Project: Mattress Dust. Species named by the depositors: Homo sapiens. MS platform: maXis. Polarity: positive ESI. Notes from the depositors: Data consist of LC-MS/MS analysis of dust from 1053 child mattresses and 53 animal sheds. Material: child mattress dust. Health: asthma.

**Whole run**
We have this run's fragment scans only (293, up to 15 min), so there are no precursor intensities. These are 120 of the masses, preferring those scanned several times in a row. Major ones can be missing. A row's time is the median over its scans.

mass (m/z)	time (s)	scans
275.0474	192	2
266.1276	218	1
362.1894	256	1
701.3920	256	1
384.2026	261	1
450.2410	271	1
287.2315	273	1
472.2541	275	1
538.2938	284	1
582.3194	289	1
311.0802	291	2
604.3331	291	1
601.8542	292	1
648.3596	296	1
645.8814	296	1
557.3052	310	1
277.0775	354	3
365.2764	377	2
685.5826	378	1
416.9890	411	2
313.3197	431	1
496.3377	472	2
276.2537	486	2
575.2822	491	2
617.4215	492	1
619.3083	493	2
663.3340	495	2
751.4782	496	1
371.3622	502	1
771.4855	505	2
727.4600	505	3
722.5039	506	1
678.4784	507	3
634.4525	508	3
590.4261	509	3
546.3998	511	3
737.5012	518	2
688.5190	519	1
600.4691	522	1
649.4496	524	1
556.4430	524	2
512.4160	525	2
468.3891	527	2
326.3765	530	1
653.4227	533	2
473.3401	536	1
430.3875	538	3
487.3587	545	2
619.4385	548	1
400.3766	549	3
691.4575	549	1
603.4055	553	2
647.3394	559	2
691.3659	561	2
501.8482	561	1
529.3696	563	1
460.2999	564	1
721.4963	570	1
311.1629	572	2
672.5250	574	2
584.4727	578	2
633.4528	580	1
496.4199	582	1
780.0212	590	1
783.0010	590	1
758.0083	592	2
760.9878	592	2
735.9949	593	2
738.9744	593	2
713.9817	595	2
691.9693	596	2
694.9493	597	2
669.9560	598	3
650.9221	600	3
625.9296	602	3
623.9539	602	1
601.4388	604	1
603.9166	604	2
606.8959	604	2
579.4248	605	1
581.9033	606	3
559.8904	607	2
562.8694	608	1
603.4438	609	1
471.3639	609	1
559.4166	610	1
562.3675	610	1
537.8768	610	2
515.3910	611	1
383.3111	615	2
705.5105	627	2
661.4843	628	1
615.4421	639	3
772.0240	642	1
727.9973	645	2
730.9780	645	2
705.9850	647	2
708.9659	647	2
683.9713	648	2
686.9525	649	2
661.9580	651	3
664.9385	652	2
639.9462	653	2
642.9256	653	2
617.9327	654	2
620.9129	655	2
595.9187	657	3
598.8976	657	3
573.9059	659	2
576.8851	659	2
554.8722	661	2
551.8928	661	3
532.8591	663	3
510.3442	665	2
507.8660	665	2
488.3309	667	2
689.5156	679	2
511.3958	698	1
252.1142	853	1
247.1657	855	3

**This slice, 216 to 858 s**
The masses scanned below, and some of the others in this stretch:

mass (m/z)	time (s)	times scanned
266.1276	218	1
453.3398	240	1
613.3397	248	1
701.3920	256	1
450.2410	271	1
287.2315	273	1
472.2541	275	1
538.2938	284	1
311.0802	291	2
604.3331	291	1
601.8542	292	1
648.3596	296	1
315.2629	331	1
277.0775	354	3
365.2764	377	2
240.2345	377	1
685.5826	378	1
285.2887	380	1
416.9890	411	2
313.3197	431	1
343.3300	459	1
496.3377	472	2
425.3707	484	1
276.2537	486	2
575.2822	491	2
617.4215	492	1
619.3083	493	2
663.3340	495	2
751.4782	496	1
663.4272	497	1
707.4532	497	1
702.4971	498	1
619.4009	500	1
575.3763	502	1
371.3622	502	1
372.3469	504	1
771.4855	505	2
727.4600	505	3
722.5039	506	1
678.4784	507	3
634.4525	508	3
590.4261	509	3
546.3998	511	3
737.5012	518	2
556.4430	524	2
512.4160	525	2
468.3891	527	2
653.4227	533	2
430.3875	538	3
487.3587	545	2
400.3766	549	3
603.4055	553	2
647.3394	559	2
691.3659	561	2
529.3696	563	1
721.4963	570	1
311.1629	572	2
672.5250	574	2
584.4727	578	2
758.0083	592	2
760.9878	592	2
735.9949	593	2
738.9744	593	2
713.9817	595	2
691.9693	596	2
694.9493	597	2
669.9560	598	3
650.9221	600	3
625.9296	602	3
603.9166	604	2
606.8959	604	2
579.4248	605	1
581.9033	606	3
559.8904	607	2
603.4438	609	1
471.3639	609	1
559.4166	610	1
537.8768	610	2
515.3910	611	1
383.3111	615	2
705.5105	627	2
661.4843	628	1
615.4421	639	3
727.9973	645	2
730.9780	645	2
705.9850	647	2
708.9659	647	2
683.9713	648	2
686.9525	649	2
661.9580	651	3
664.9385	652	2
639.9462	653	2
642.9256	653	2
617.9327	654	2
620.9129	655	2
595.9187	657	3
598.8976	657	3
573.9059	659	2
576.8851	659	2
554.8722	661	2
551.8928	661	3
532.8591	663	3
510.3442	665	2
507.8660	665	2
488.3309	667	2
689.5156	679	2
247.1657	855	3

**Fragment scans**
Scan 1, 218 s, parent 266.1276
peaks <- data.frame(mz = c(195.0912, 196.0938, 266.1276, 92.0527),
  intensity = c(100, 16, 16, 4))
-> C16H16N3O+; most likely C16H15N3O as [M+H]+. No structure assigned.
Fragment ions: 266.1276 = C16H16N3O+ (precursor); 195.0912 = C13H11N2+

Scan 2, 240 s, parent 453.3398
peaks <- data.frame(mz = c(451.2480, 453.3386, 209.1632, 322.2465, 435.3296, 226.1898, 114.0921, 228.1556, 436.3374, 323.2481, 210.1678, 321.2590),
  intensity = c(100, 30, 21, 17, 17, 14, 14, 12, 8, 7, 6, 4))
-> Ion formula probably C24H45N4O4+.

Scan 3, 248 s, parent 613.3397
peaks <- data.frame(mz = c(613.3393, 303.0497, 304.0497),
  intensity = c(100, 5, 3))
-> Ion formula C26H54NaO14+; adduct and structure open. Another ion of the same compound would help confirm this.

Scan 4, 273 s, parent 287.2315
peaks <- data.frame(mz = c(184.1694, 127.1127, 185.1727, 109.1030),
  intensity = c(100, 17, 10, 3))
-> [M+H]+ of C15H30N2O3, probably carboxymethyl-dimethyl-[3-(octanoylamino)propyl]azanium, CCCCCCCC(=O)NCCC[N+](C)(C)CC(=O)[O-].
Structure candidates for C15H30N2O3 [M+H]+, most likely first: carboxymethyl-dimethyl-[3-(octanoylamino)propyl]azanium, CCCCCCCC(=O)NCCC[N+](C)(C)CC(=O)[O-] (82%); something else (18%)
Fragment ions: 184.1694 = C11H22NO+ (piece *CCCNC(=O)CCCCCCC); 127.1127 = C8H15O+ (piece *C(=O)CCCCCCC)

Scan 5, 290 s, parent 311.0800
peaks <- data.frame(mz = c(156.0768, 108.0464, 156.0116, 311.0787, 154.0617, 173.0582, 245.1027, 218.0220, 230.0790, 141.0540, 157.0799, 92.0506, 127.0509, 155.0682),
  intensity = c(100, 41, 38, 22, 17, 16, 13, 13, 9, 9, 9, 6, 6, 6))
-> [M+H]+ of C12H14N4O4S, probably Sulfadimethoxine, COc1cc(NS(=O)(=O)c2ccc(N)cc2)nc(OC)n1.
Structure candidates for C12H14N4O4S [M+H]+, most likely first: Sulfadimethoxine, COc1cc(NS(=O)(=O)c2ccc(N)cc2)nc(OC)n1 (78%); sulphamoprine, COc1cc(OC)nc(NS(=O)(=O)c2ccc(N)cc2)n1 (9%); Sulfadoxine, COc1ncnc(NS(=O)(=O)c2ccc(N)cc2)c1OC (5%); something else (8%)
Fragment ions: 311.0787 = C12H15N4O4S+ (precursor); 245.1027 = C12H13N4O2+; 156.0768 = C6H10N3O2+ (piece *Nc1cc(OC)nc(OC)n1); 156.0116 = C6H6NO2S+ (piece *S(=O)(=O)c1ccc(N)cc1); 154.0617 = C6H8N3O2+ (piece *Nc1cc(OC)nc(OC)n1); 141.0540 = C7H9O3+; 127.0509 = C5H7N2O2+; 92.0506 = C6H6N+ (piece *c1ccc(N)cc1)

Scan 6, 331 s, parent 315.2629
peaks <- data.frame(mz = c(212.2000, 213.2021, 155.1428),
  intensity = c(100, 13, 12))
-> Tentatively 2-[3-(decanoylamino)propyl-dimethylazaniumyl]acetate, CCCCCCCCCC(=O)NCCC[N+](C)(C)CC(=O)[O-] (C17H34N2O3, [M+H]+).
Structure candidates for C17H34N2O3 [M+H]+, most likely first: 2-[3-(decanoylamino)propyl-dimethylazaniumyl]acetate, CCCCCCCCCC(=O)NCCC[N+](C)(C)CC(=O)[O-] (54%); something else (46%)
Fragment ions: 212.2000 = C13H26NO+; 155.1428 = C10H19O+

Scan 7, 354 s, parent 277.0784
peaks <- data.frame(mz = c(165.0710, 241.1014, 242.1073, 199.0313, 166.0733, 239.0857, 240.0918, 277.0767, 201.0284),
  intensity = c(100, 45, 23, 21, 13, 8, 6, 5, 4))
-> [M+H-H2O]+ of C19H15ClO, probably (2-Chlorophenyl)diphenylmethanol, OC(c1ccccc1)(c1ccccc1)c1ccccc1Cl. Likely class: Triphenyl compounds.
Structure candidates for C19H15ClO [M+H-H2O]+, most likely first: (2-Chlorophenyl)diphenylmethanol, OC(c1ccccc1)(c1ccccc1)c1ccccc1Cl (76%); something else (24%)
Fragment ions: 277.0767 = C19H14Cl+ (precursor); 241.1014 = C19H13+; 199.0313 = C13H8Cl+; 165.0710 = C13H9+

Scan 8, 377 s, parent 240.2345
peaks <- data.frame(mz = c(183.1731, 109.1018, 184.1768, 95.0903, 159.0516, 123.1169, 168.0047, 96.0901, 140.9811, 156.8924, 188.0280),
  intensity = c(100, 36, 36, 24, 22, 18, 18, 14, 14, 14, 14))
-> Ion formula probably C15H30NO+. A better scan would help confirm this.

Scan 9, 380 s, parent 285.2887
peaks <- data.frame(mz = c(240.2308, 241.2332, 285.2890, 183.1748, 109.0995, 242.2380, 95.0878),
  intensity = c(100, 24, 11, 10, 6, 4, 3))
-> [M+H]+ of C17H36N2O; probably N-[3-(Dimethylamino)propyl]dodecanamide, CCCCCCCCCCCC(=O)NCCCN(C)C or a near isomer. Likely class: Fatty Acyls.
Fragment ions: 285.2890 = C17H37N2O+ (precursor); 240.2308 = C15H30NO+; 183.1748 = C12H23O+; 109.0995 = C8H13+

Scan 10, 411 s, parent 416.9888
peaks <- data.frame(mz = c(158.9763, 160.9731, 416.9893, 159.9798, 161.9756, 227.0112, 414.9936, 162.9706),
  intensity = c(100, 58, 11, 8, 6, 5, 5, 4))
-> Reads as inorganic or metal-containing ion.

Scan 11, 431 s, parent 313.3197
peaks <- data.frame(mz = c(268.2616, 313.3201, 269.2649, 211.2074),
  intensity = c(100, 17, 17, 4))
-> [M+H]+ of C19H40N2O; probably N-[3-(dimethylamino)propyl]tetradecanamide, CCCCCCCCCCCCCC(=O)NCCCN(C)C or a near isomer. Likely class: Fatty Acyls.
Fragment ions: 313.3201 = C19H41N2O+ (precursor); 268.2616 = C17H34NO+

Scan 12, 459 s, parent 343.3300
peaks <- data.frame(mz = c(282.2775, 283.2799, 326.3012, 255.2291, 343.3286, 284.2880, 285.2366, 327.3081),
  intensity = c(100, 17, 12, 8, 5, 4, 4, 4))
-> Neutral losses: NH3 to 326.3012. Candidate ion formulas, none certain: C20H43N2O2+, score 0.79. The first would be C20H42N2O2 as [M+H]+. Under C20H43N2O2+: assigned ions: 326.3012 C20H40NO2+, 282.2775 C18H36NO+, 255.2291 C16H31O2+. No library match.

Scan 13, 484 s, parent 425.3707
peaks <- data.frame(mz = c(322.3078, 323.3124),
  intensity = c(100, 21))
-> [M+H]+ of C25H48N2O3; a weak lead is CCCCCCCCC=CCCCCCCCC(=O)NCCC[N+](C)(C)CC(=O)[O-] or something close to it.
Fragment ions: 322.3078 = C21H40NO+

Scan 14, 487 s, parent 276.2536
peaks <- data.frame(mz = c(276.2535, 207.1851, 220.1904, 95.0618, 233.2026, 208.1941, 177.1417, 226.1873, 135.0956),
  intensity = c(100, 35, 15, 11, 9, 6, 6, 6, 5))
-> Neutral losses: C4H8 to 220.1904. No formula scored well. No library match.

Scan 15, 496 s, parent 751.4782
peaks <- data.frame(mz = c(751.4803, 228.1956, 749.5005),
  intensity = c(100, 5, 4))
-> Ion formula C36H72NaO14+; adduct and structure open. Another ion of the same compound would help confirm this.

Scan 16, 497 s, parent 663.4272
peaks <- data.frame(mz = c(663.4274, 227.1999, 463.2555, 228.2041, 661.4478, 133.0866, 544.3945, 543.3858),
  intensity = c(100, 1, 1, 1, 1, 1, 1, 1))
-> [M+Na]+ of C32H64O12; a weak lead is CCCCCCCCCCCC(=O)OCCOCCOCCOCCOCCOCCOCCOCCOCCOCCO or something close to it.
Fragment ions: 663.4274 = C32H64NaO12+ (precursor); 463.2555 = C20H40NaO10+; 227.1999 = C14H27O2+

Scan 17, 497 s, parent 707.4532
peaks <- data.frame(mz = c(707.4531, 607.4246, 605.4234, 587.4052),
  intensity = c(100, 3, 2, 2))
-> [M+Na]+ of C34H68O13; a weak lead is CCCCCCCCCCCC(=O)OCCOCCOCCOCCOCCOCCOCCOCCOCCOCCOCCO or something close to it. A better scan would help confirm this.
Fragment ions: 707.4531 = C34H68NaO13+ (precursor); 587.4052 = C28H59O12+

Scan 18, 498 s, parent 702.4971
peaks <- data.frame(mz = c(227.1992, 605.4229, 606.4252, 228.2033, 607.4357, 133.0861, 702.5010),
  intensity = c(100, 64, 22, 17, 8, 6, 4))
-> Elutes with scan 17, and the two masses fit one molecule, C34H68O13, as [M+Na]+ there and [M+NH4]+ here. The ion is then C34H72NO13+.
Fragment ions: 702.5010 = C34H72NO13+ (precursor); 607.4357 = C32H63O10+; 605.4229 = C32H61O10+; 227.1992 = C14H27O2+

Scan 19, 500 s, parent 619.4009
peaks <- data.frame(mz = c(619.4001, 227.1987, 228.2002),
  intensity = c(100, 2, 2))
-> [M+Na]+ of C30H60O11; a weak lead is CCCCCCCCCCCC(=O)OCCOCCOCCOCCOCCOCCOCCOCCOCCO or something close to it. A better scan would help confirm this.
Fragment ions: 619.4001 = C30H60NaO11+ (precursor); 227.1987 = C14H27O2+

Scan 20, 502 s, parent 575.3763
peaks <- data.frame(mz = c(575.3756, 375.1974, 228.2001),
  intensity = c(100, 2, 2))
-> Ion formula probably C28H56NaO10+. A better scan would help confirm this.
Structure candidates for C28H56O10 [M+Na]+, most likely first: CCCCCCCCCCCC(=O)OCCOCCOCCOCCOCCOCCOCCOCCO (24%); something else (76%)
Fragment ions: 575.3756 = C28H56NaO10+ (precursor); 375.1974 = C16H32NaO8+

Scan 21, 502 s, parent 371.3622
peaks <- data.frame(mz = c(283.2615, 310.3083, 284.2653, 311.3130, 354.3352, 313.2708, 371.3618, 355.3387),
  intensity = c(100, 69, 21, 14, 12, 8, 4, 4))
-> C22H47N2O2+; most likely C22H46N2O2 as [M+H]+. No structure assigned.
Fragment ions: 371.3618 = C22H47N2O2+ (precursor); 354.3352 = C22H44NO2+; 310.3083 = C20H40NO+; 283.2615 = C18H35O2+

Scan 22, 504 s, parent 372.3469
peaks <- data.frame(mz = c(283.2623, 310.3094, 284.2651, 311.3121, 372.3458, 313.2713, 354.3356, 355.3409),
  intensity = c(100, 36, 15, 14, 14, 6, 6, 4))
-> C22H46NO3+; most likely C22H45NO3 as [M+H]+. No structure assigned.
Structure candidates for C22H46NO3 [M]+, most likely first: 2-hexadecanoyloxyethyl-(2-hydroxyethyl)-dimethylazanium, CCCCCCCCCCCCCCCC(=O)OCC[N+](C)(C)CCO (11%); something else (89%)
Fragment ions: 372.3458 = C22H46NO3+ (precursor); 354.3356 = C22H44NO2+; 313.2713 = C19H37O3+; 310.3094 = C20H40NO+; 283.2623 = C18H35O2+

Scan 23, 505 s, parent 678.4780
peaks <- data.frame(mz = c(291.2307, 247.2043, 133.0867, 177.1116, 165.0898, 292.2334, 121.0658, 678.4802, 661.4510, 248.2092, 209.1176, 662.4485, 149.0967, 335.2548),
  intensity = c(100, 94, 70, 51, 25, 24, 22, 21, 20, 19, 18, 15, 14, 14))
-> [M+NH4]+ of C35H64O11; a weak lead is CCCCCCCCCc1ccc(OCCOCCOCCOCCOCCOCCOCCOCCOCCOCCO)cc1 or something close to it.
Structure candidates for C35H64O11 [M+NH4]+, most likely first: CCCCCCCCCc1ccc(OCCOCCOCCOCCOCCOCCOCCOCCOCCOCCO)cc1 (27%); CCCCCCC(C)(C)c1ccc(OCCOCCOCCOCCOCCOCCOCCOCCOCCOCCO)cc1 (16%); CC(C)CC(C)CC(C)c1ccc(OCCOCCOCCOCCOCCOCCOCCOCCOCCOCCO)cc1 (4%); something else (53%)
Fragment ions: 678.4802 = C35H68NO11+ (precursor); 662.4485 = C34H64NO11+; 661.4510 = C35H65O11+; 335.2548 = C21H35O3+; 291.2307 = C19H31O2+; 247.2043 = C17H27O+; 209.1176 = C12H17O3+; 165.0898 = C10H13O2+; 149.0967 = C10H13O+; 121.0658 = C8H9O+

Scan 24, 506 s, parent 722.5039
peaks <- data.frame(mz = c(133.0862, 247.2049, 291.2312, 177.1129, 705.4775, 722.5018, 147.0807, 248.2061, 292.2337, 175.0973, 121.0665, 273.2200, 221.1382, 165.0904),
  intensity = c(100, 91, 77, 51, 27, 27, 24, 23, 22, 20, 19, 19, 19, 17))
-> Tentatively CCCCCCCCCc1ccc(OCCOCCOCCOCCOCCOCCOCCOCCOCCOCCOCCO)cc1 (C37H68O12, [M+NH4]+). A better scan would help confirm this.
Structure candidates for C37H68O12 [M+NH4]+, most likely first: CCCCCCCCCc1ccc(OCCOCCOCCOCCOCCOCCOCCOCCOCCOCCOCCO)cc1 (60%); something else (40%)
Fragment ions: 722.5018 = C37H72NO12+ (precursor); 705.4775 = C37H69O12+; 291.2312 = C19H31O2+; 273.2200 = C19H29O+; 247.2049 = C17H27O+; 175.0973 = C8H15O4+; 165.0904 = C10H13O2+; 147.0807 = C10H11O+; 121.0665 = C8H9O+

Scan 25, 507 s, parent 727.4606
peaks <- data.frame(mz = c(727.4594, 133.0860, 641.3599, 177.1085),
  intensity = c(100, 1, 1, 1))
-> Comes out with scan 24, and the two masses fit one molecule, C37H68O12, as [M+NH4]+ there and [M+Na]+ here. That would make the ion C37H68NaO12+.

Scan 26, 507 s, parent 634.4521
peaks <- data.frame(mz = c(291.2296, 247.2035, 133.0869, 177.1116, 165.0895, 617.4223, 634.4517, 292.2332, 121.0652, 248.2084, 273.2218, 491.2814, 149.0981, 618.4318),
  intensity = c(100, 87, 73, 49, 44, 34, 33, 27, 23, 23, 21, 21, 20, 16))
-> Tentatively Nonoxynol-9, CCCCCCCCCc1ccc(OCCOCCOCCOCCOCCOCCOCCOCCOCCO)cc1 (C33H60O10, [M+NH4]+). Likely class: Phenol ethers.
Structure candidates for C33H60O10 [M+NH4]+, most likely first: Nonoxynol-9, CCCCCCCCCc1ccc(OCCOCCOCCOCCOCCOCCOCCOCCOCCO)cc1 (53%); CCC(C)CCC(CC)c1ccc(OCCOCCOCCOCCOCCOCCOCCOCCOCCO)cc1 (7%); CCC(C)CC(C)(CC)c1ccc(OCCOCCOCCOCCOCCOCCOCCOCCOCCO)cc1 (6%); CCCCCCC(C)(C)c1ccc(OCCOCCOCCOCCOCCOCCOCCOCCOCCO)cc1 (5%); something else (29%)
Fragment ions: 634.4517 = C33H64NO10+ (precursor); 617.4223 = C33H61O10+; 491.2814 = C24H43O10+; 291.2296 = C19H31O2+; 273.2218 = C19H29O+; 247.2035 = C17H27O+; 165.0895 = C10H13O2+; 121.0652 = C8H9O+

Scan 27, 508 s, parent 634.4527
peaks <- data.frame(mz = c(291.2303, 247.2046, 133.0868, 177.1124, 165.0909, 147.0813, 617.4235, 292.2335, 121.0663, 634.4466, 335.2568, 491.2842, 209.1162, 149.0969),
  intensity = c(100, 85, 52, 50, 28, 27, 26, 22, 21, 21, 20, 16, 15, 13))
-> Tentatively Nonoxynol-9, CCCCCCCCCc1ccc(OCCOCCOCCOCCOCCOCCOCCOCCOCCO)cc1 (C33H60O10, [M+NH4]+). Likely class: Phenol ethers.
Structure candidates for C33H60O10 [M+NH4]+, most likely first: Nonoxynol-9, CCCCCCCCCc1ccc(OCCOCCOCCOCCOCCOCCOCCOCCOCCO)cc1 (53%); CCC(C)CCC(CC)c1ccc(OCCOCCOCCOCCOCCOCCOCCOCCOCCO)cc1 (7%); CCC(C)CC(C)(CC)c1ccc(OCCOCCOCCOCCOCCOCCOCCOCCOCCO)cc1 (6%); CCCCCCC(C)(C)c1ccc(OCCOCCOCCOCCOCCOCCOCCOCCOCCO)cc1 (5%); something else (29%)
Fragment ions: 634.4466 = C33H64NO10+ (precursor); 617.4235 = C33H61O10+; 491.2842 = C24H43O10+; 335.2568 = C21H35O3+; 291.2303 = C19H31O2+; 247.2046 = C17H27O+; 209.1162 = C12H17O3+; 165.0909 = C10H13O2+; 149.0969 = C10H13O+; 147.0813 = C10H11O+; 121.0663 = C8H9O+

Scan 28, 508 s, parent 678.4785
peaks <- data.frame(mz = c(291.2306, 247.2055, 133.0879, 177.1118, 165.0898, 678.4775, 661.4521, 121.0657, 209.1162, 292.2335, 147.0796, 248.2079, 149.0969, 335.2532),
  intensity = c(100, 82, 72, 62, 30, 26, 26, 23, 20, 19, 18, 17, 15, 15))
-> Ion formula probably C35H68NO11+.
Fragment ions: 678.4775 = C35H68NO11+ (precursor); 661.4521 = C35H65O11+; 291.2306 = C19H31O2+; 247.2055 = C17H27O+; 209.1162 = C12H17O3+; 165.0898 = C10H13O2+; 149.0969 = C10H13O+; 147.0796 = C10H11O+; 121.0657 = C8H9O+

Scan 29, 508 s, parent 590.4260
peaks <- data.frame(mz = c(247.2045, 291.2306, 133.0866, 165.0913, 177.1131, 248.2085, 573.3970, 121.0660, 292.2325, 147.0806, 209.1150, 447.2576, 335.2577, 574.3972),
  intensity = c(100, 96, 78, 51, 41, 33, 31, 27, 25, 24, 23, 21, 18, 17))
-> [M+NH4]+ of C31H56O9; a weak lead is CCCCCCCCCc1ccc(OCCOCCOCCOCCOCCOCCOCCOCCO)cc1 or something close to it. Likely class: Benzene and substituted derivatives.
Structure candidates for C31H56O9 [M+NH4]+, most likely first: CCCCCCC(C)(C)c1ccc(OCCOCCOCCOCCOCCOCCOCCOCCO)cc1 (19%); CCCCCCCCCc1ccc(OCCOCCOCCOCCOCCOCCOCCOCCO)cc1 (19%); something else (62%)
Fragment ions: 574.3972 = C30H56NO9+; 573.3970 = C31H57O9+; 447.2576 = C22H39O9+; 291.2306 = C19H31O2+; 247.2045 = C17H27O+; 209.1150 = C12H17O3+; 165.0913 = C10H13O2+; 147.0806 = C10H11O+; 121.0660 = C8H9O+

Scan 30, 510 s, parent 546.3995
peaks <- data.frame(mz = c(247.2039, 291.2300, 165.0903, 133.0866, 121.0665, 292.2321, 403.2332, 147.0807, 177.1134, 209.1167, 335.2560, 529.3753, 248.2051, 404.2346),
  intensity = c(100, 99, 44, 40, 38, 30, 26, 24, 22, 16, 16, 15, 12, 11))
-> [M+NH4]+ of C29H52O8; a weak lead is CCCCCCCCCc1ccc(OCCOCCOCCOCCOCCOCCOCCO)cc1 or something close to it.
Structure candidates for C29H52O8 [M+NH4]+, most likely first: CCCCCCCCCc1ccc(OCCOCCOCCOCCOCCOCCOCCO)cc1 (21%); CCCCCCC(C)(C)c1ccc(OCCOCCOCCOCCOCCOCCOCCO)cc1 (17%); something else (62%)
Fragment ions: 529.3753 = C29H53O8+; 403.2332 = C20H35O8+; 291.2300 = C19H31O2+; 247.2039 = C17H27O+; 209.1167 = C12H17O3+; 165.0903 = C10H13O2+; 147.0807 = C10H11O+; 121.0665 = C8H9O+

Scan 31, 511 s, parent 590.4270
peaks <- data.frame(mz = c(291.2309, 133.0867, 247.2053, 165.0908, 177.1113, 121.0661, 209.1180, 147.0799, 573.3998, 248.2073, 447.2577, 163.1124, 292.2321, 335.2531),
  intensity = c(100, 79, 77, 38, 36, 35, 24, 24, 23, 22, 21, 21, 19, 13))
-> [M+NH4]+ of C31H56O9; a weak lead is CCCCCCCCCc1ccc(OCCOCCOCCOCCOCCOCCOCCOCCO)cc1 or something close to it. Likely class: Benzene and substituted derivatives.
Structure candidates for C31H56O9 [M+NH4]+, most likely first: CCCCCCC(C)(C)c1ccc(OCCOCCOCCOCCOCCOCCOCCOCCO)cc1 (19%); CCCCCCCCCc1ccc(OCCOCCOCCOCCOCCOCCOCCOCCO)cc1 (19%); something else (62%)
Fragment ions: 573.3998 = C31H57O9+; 447.2577 = C22H39O9+; 291.2309 = C19H31O2+; 247.2053 = C17H27O+; 209.1180 = C12H17O3+; 165.0908 = C10H13O2+; 163.1124 = C11H15O+; 147.0799 = C10H11O+; 121.0661 = C8H9O+

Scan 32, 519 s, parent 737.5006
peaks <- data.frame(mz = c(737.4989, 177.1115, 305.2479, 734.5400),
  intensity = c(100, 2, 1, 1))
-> [M+Na]+ of C36H74O13; a weak lead is CCCCCCCCCCCCOCCOCCOCCOCCOCCOCCOCCOCCOCCOCCOCCOCCO or something close to it. A better scan would help confirm this.

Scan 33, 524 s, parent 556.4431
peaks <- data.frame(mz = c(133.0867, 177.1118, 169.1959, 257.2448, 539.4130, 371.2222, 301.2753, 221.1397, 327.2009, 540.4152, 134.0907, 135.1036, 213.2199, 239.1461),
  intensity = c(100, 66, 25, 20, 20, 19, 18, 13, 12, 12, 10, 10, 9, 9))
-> [M+NH4]+ of C28H58O9; a weak lead is Octaethylene glycol monododecyl ether, CCCCCCCCCCCCOCCOCCOCCOCCOCCOCCOCCOCCO or something close to it. Likely class: Organooxygen compounds.
Fragment ions: 540.4152 = C27H58NO9+; 539.4130 = C28H59O9+; 327.2009 = C14H31O8+; 301.2753 = C18H37O3+; 257.2448 = C16H33O2+; 239.1461 = C10H23O6+; 213.2199 = C14H29O+; 169.1959 = C12H25+

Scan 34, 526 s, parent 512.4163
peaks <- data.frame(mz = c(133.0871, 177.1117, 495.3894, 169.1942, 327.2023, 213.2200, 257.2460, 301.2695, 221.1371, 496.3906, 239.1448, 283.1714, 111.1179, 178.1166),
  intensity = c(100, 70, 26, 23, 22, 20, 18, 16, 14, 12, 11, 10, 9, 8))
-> [M+NH4]+ of C26H54O8; a weak lead is Dodecylheptaglycol, CCCCCCCCCCCCOCCOCCOCCOCCOCCOCCOCCO or something close to it. Likely class: Organooxygen compounds.
Fragment ions: 495.3894 = C26H55O8+; 327.2023 = C14H31O8+; 257.2460 = C16H33O2+; 213.2200 = C14H29O+; 169.1942 = C12H25+; 111.1179 = C8H15+

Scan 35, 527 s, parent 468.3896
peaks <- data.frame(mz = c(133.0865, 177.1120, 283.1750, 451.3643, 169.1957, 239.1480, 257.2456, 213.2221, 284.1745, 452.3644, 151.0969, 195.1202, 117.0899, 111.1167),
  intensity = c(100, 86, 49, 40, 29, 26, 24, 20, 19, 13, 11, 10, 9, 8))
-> [M+NH4]+ of C24H50O7; a weak lead is Hexaethylene glycol monododecyl ether, CCCCCCCCCCCCOCCOCCOCCOCCOCCOCCO or something close to it. Likely class: Organooxygen compounds.
Fragment ions: 451.3643 = C24H51O7+; 283.1750 = C12H27O7+; 257.2456 = C16H33O2+; 239.1480 = C10H23O6+; 213.2221 = C14H29O+; 169.1957 = C12H25+; 151.0969 = C6H15O4+; 117.0899 = C6H13O2+; 111.1167 = C8H15+

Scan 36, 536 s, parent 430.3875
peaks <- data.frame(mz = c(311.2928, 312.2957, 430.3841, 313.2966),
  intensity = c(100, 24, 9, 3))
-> [M]+ of C25H52NO4; a weak lead is bis(2-hydroxyethyl)-methyl-(2-octadecanoyloxyethyl)azanium, CCCCCCCCCCCCCCCCCC(=O)OCC[N+](C)(CCO)CCO or something close to it.
Fragment ions: 430.3841 = C25H52NO4+ (precursor); 311.2928 = C20H39O2+

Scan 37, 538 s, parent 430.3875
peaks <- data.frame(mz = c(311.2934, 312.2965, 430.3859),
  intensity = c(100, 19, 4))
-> [M]+ of C25H52NO4; a weak lead is bis(2-hydroxyethyl)-methyl-(2-octadecanoyloxyethyl)azanium, CCCCCCCCCCCCCCCCCC(=O)OCC[N+](C)(CCO)CCO or something close to it.
Fragment ions: 430.3859 = C25H52NO4+ (precursor); 311.2934 = C20H39O2+

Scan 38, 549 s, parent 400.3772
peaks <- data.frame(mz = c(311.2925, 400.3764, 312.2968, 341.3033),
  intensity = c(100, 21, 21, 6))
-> [M]+ of C24H50NO3; a weak lead is 2-hydroxyethyl-dimethyl-(2-octadecanoyloxyethyl)azanium, CCCCCCCCCCCCCCCCCC(=O)OCC[N+](C)(C)CCO or something close to it.
Fragment ions: 400.3764 = C24H50NO3+ (precursor); 341.3033 = C21H41O3+; 311.2925 = C20H39O2+

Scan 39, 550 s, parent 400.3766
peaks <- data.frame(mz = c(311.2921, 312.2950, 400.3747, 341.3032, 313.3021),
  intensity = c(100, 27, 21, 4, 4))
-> [M]+ of C24H50NO3; a weak lead is 2-hydroxyethyl-dimethyl-(2-octadecanoyloxyethyl)azanium, CCCCCCCCCCCCCCCCCC(=O)OCC[N+](C)(C)CCO or something close to it.
Fragment ions: 400.3747 = C24H50NO3+ (precursor); 341.3032 = C21H41O3+; 311.2921 = C20H39O2+

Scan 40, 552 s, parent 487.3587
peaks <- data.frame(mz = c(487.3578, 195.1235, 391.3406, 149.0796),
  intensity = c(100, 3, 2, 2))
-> C25H52NaO7+; most likely C25H52O7 as [M+Na]+. No structure assigned. Likely class: Organooxygen compounds. Another ion of the same compound would help confirm this.
Fragment ions: 487.3578 = C25H52NaO7+ (precursor); 391.3406 = C22H47O5+; 195.1235 = C8H19O5+; 149.0796 = C6H13O4+

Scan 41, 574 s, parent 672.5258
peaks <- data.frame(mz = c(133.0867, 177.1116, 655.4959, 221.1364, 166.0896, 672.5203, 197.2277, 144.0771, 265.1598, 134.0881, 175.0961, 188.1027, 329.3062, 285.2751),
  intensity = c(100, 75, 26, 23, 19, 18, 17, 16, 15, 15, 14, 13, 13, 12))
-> C34H74NO11+; most likely C34H70O11 as [M+NH4]+. No structure assigned. Likely class: Organooxygen compounds.
Structure candidates for C34H70O11 [M+NH4]+, most likely first: CCCCCCCCCCCCCCOCCOCCOCCOCCOCCOCCOCCOCCOCCOCCO (51%); something else (49%)
Fragment ions: 672.5203 = C34H74NO11+ (precursor); 655.4959 = C34H71O11+; 329.3062 = C20H41O3+; 265.1598 = C19H21O+; 197.2277 = C14H29+; 175.0961 = C8H15O4+

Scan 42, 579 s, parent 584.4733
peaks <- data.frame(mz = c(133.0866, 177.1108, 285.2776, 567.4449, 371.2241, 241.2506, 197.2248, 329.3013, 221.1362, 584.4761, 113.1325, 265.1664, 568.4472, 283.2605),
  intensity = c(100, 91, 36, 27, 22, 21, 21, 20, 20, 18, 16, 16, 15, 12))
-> [M+NH4]+ of C30H62O9; a weak lead is CCCCCCCCCCCCCCOCCOCCOCCOCCOCCOCCOCCOCCO or something close to it. Likely class: Organooxygen compounds.
Fragment ions: 584.4761 = C30H66NO9+ (precursor); 568.4472 = C29H62NO9+; 567.4449 = C30H63O9+; 371.2241 = C16H35O9+; 285.2776 = C18H37O2+; 283.2605 = C18H35O2+; 265.1664 = C12H25O6+; 241.2506 = C16H33O+; 197.2248 = C14H29+; 113.1325 = C8H17+

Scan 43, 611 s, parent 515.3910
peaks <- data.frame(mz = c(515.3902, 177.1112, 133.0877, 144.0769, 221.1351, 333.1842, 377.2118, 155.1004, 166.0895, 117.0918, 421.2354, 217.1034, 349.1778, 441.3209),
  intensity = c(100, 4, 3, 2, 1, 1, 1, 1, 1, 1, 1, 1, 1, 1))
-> C27H56NaO7+; most likely C27H56O7 as [M+Na]+. No structure assigned. Likely class: Organooxygen compounds. Another ion of the same compound would help confirm this.
Fragment ions: 515.3902 = C27H56NaO7+ (precursor); 441.3209 = C23H46NaO6+; 333.1842 = C14H30NaO7+; 117.0918 = C6H13O2+

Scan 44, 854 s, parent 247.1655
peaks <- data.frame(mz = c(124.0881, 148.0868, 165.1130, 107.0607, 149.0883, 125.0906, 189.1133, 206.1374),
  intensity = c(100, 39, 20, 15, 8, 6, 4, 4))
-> Ion formula probably C12H19N6+.
Fragment ions: 165.1130 = C8H13N4+; 148.0868 = C8H10N3+; 124.0881 = C6H10N3+; 107.0607 = C6H7N2+

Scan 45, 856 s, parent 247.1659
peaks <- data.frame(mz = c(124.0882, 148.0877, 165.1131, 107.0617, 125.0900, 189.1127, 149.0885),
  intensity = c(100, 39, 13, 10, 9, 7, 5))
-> Ion formula probably C12H19N6+.
Fragment ions: 189.1127 = C10H13N4+; 165.1131 = C8H13N4+; 148.0877 = C8H10N3+; 124.0882 = C6H10N3+; 107.0617 = C6H7N2+

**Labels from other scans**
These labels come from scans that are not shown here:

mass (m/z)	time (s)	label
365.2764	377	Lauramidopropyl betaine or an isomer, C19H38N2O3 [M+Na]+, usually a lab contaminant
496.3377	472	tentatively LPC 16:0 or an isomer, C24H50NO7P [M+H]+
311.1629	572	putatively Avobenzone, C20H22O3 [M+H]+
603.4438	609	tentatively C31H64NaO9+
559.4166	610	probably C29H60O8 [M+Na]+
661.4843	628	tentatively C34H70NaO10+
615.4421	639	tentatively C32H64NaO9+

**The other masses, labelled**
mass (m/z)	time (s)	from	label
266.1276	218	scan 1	probably C16H15N3O [M+H]+
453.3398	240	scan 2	tentatively C24H45N4O4+
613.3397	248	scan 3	probably C26H54NaO14+
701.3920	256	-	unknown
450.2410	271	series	probably an ethoxylated polymer, one of a series with steps of C2H4O
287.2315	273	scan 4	likely carboxymethyl-dimethyl-[3-(octanoylamino)propyl]azanium, C15H30N2O3 [M+H]+, usually a lab contaminant
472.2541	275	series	probably an ethoxylated polymer, one of a series with steps of C2H4O
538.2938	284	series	probably an ethoxylated polymer, one of a series with steps of C2H4O
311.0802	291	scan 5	likely Sulfadimethoxine, C12H14N4O4S [M+H]+, often an added standard
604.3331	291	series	probably an ethoxylated polymer, one of a series with steps of C2H4O
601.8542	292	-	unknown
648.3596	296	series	probably an ethoxylated polymer, one of a series with steps of C2H4O
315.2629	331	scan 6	tentatively 2-[3-(decanoylamino)propyl-dimethylazaniumyl]acetate, C17H34N2O3 [M+H]+, usually a lab contaminant
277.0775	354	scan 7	likely (2-Chlorophenyl)diphenylmethanol, C19H15ClO [M+H-H2O]+
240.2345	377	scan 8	tentatively C15H30NO+
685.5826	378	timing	probably [2M+H]+ of the molecule that gives 365.2764 (Lauramidopropyl betaine or an isomer), usually a lab contaminant
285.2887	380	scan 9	likely N-[3-(Dimethylamino)propyl]dodecanamide or an isomer, C17H36N2O [M+H]+, usually a lab contaminant
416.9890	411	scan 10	probably an inorganic or metal-containing ion
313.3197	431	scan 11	likely N-[3-(dimethylamino)propyl]tetradecanamide or an isomer, C19H40N2O [M+H]+, usually a lab contaminant
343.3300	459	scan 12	unknown
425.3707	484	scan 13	tentatively CCCCCCCCC=CCCCCCCCC(=O)NCCC[N+](C)(C)CC(=O)[O-] or an isomer, C25H48N2O3 [M+H]+, usually a lab contaminant
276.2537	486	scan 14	unknown
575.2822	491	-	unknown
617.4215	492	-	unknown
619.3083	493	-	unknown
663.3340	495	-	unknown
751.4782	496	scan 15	probably C36H72NaO14+, in a PEG-type series, so probably a contaminant
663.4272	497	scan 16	tentatively CCCCCCCCCCCC(=O)OCCOCCOCCOCCOCCOCCOCCOCCOCCOCCO or an isomer, C32H64O12 [M+Na]+, usually a lab contaminant
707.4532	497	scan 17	tentatively CCCCCCCCCCCC(=O)OCCOCCOCCOCCOCCOCCOCCOCCOCCOCCOCCO or an isomer, C34H68O13 [M+Na]+, usually a lab contaminant
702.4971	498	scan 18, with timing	probably [M+NH4]+ of the molecule that gives 707.4532 (C34H68O13), usually a lab contaminant
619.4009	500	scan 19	tentatively CCCCCCCCCCCC(=O)OCCOCCOCCOCCOCCOCCOCCOCCOCCO or an isomer, C30H60O11 [M+Na]+, usually a lab contaminant
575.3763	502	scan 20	tentatively C28H56NaO10+, in a PEG-type series, so probably a contaminant
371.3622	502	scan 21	probably C22H46N2O2 [M+H]+
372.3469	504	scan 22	probably C22H45NO3 [M+H]+
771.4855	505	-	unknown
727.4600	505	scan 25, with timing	probably [M+Na]+ of the molecule that gives 722.5039 (C37H68O12), usually a lab contaminant
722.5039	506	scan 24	tentatively CCCCCCCCCc1ccc(OCCOCCOCCOCCOCCOCCOCCOCCOCCOCCOCCO)cc1, C37H68O12 [M+NH4]+, usually a lab contaminant
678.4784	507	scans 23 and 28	tentatively CCCCCCCCCc1ccc(OCCOCCOCCOCCOCCOCCOCCOCCOCCOCCO)cc1 or an isomer, C35H64O11 [M+NH4]+, usually a lab contaminant
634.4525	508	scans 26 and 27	tentatively Nonoxynol-9, C33H60O10 [M+NH4]+, usually a lab contaminant
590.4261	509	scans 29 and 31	tentatively CCCCCCCCCc1ccc(OCCOCCOCCOCCOCCOCCOCCOCCO)cc1 or an isomer, C31H56O9 [M+NH4]+, usually a lab contaminant
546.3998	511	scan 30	tentatively CCCCCCCCCc1ccc(OCCOCCOCCOCCOCCOCCOCCO)cc1 or an isomer, C29H52O8 [M+NH4]+, usually a lab contaminant
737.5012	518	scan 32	tentatively CCCCCCCCCCCCOCCOCCOCCOCCOCCOCCOCCOCCOCCOCCOCCOCCO or an isomer, C36H74O13 [M+Na]+, usually a lab contaminant
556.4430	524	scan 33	tentatively Octaethylene glycol monododecyl ether or an isomer, C28H58O9 [M+NH4]+, usually a lab contaminant
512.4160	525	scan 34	tentatively Dodecylheptaglycol or an isomer, C26H54O8 [M+NH4]+, usually a lab contaminant
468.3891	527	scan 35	tentatively Hexaethylene glycol monododecyl ether or an isomer, C24H50O7 [M+NH4]+, usually a lab contaminant
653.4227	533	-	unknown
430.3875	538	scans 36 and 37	tentatively bis(2-hydroxyethyl)-methyl-(2-octadecanoyloxyethyl)azanium or an isomer, C25H52NO4 [M]+, usually a lab contaminant
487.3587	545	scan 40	probably C25H52O7 [M+Na]+
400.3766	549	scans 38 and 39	tentatively 2-hydroxyethyl-dimethyl-(2-octadecanoyloxyethyl)azanium or an isomer, C24H50NO3 [M]+, usually a lab contaminant
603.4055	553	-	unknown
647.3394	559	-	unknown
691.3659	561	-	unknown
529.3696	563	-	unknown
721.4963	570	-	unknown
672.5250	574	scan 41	probably C34H70O11 [M+NH4]+, in a PEG-type series, so probably a contaminant
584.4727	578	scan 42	tentatively CCCCCCCCCCCCCCOCCOCCOCCOCCOCCOCCOCCOCCO or an isomer, C30H62O9 [M+NH4]+, usually a lab contaminant
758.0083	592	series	probably an ethoxylated polymer, one of a series with steps of C2H4O
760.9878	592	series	probably an ethoxylated polymer, one of a series with steps of C2H4O
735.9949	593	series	probably an ethoxylated polymer, one of a series with steps of C2H4O
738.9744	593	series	probably an ethoxylated polymer, one of a series with steps of C2H4O
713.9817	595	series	probably an ethoxylated polymer, one of a series with steps of C2H4O
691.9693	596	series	probably an ethoxylated polymer, one of a series with steps of C2H4O
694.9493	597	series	probably an ethoxylated polymer, one of a series with steps of C2H4O
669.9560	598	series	probably an ethoxylated polymer, one of a series with steps of C2H4O
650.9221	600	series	probably an ethoxylated polymer, one of a series with steps of C2H4O
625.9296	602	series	probably an ethoxylated polymer, one of a series with steps of C2H4O
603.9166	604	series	probably an ethoxylated polymer, one of a series with steps of C2H4O
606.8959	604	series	probably an ethoxylated polymer, one of a series with steps of C2H4O
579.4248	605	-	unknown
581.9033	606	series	probably an ethoxylated polymer, one of a series with steps of C2H4O
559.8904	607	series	probably an ethoxylated polymer, one of a series with steps of C2H4O
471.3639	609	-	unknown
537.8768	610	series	probably an ethoxylated polymer, one of a series with steps of C2H4O
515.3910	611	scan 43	probably C27H56O7 [M+Na]+
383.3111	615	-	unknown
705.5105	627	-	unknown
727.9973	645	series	probably an ethoxylated polymer, one of a series with steps of C2H4O
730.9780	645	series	probably an ethoxylated polymer, one of a series with steps of C2H4O
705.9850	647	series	probably an ethoxylated polymer, one of a series with steps of C2H4O
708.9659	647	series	probably an ethoxylated polymer, one of a series with steps of C2H4O
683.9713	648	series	probably an ethoxylated polymer, one of a series with steps of C2H4O
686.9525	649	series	probably an ethoxylated polymer, one of a series with steps of C2H4O
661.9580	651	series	probably an ethoxylated polymer, one of a series with steps of C2H4O
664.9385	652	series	probably an ethoxylated polymer, one of a series with steps of C2H4O
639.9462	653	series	probably an ethoxylated polymer, one of a series with steps of C2H4O
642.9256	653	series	probably an ethoxylated polymer, one of a series with steps of C2H4O
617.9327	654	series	probably an ethoxylated polymer, one of a series with steps of C2H4O
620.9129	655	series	probably an ethoxylated polymer, one of a series with steps of C2H4O
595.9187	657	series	probably an ethoxylated polymer, one of a series with steps of C2H4O
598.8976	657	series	probably an ethoxylated polymer, one of a series with steps of C2H4O
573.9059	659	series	probably an ethoxylated polymer, one of a series with steps of C2H4O
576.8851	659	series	probably an ethoxylated polymer, one of a series with steps of C2H4O
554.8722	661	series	probably an ethoxylated polymer, one of a series with steps of C2H4O
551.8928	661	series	probably an ethoxylated polymer, one of a series with steps of C2H4O
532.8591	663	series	probably an ethoxylated polymer, one of a series with steps of C2H4O
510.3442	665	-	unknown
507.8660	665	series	probably an ethoxylated polymer, one of a series with steps of C2H4O
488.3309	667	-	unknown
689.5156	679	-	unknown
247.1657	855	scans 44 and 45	tentatively C12H19N6+

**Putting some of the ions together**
- At 377 s, 2 masses probably come from one molecule, Lauramidopropyl betaine or an isomer (C19H38N2O3), usually a lab contaminant: 365.2764 [M+Na]+ and 685.5826 [2M+H]+.
- At 497 s, 2 masses probably come from one molecule, tentatively CCCCCCCCCCCC(=O)OCCOCCOCCOCCOCCOCCOCCOCCOCCOCCOCCO or an isomer (C34H68O13), usually a lab contaminant: 707.4532 [M+Na]+ and 702.4971 [M+NH4]+.
- At 506 s, 2 masses probably come from one molecule, tentatively CCCCCCCCCc1ccc(OCCOCCOCCOCCOCCOCCOCCOCCOCCOCCOCCO)cc1 (C37H68O12), usually a lab contaminant: 722.5039 [M+NH4]+ and 727.4600 [M+Na]+.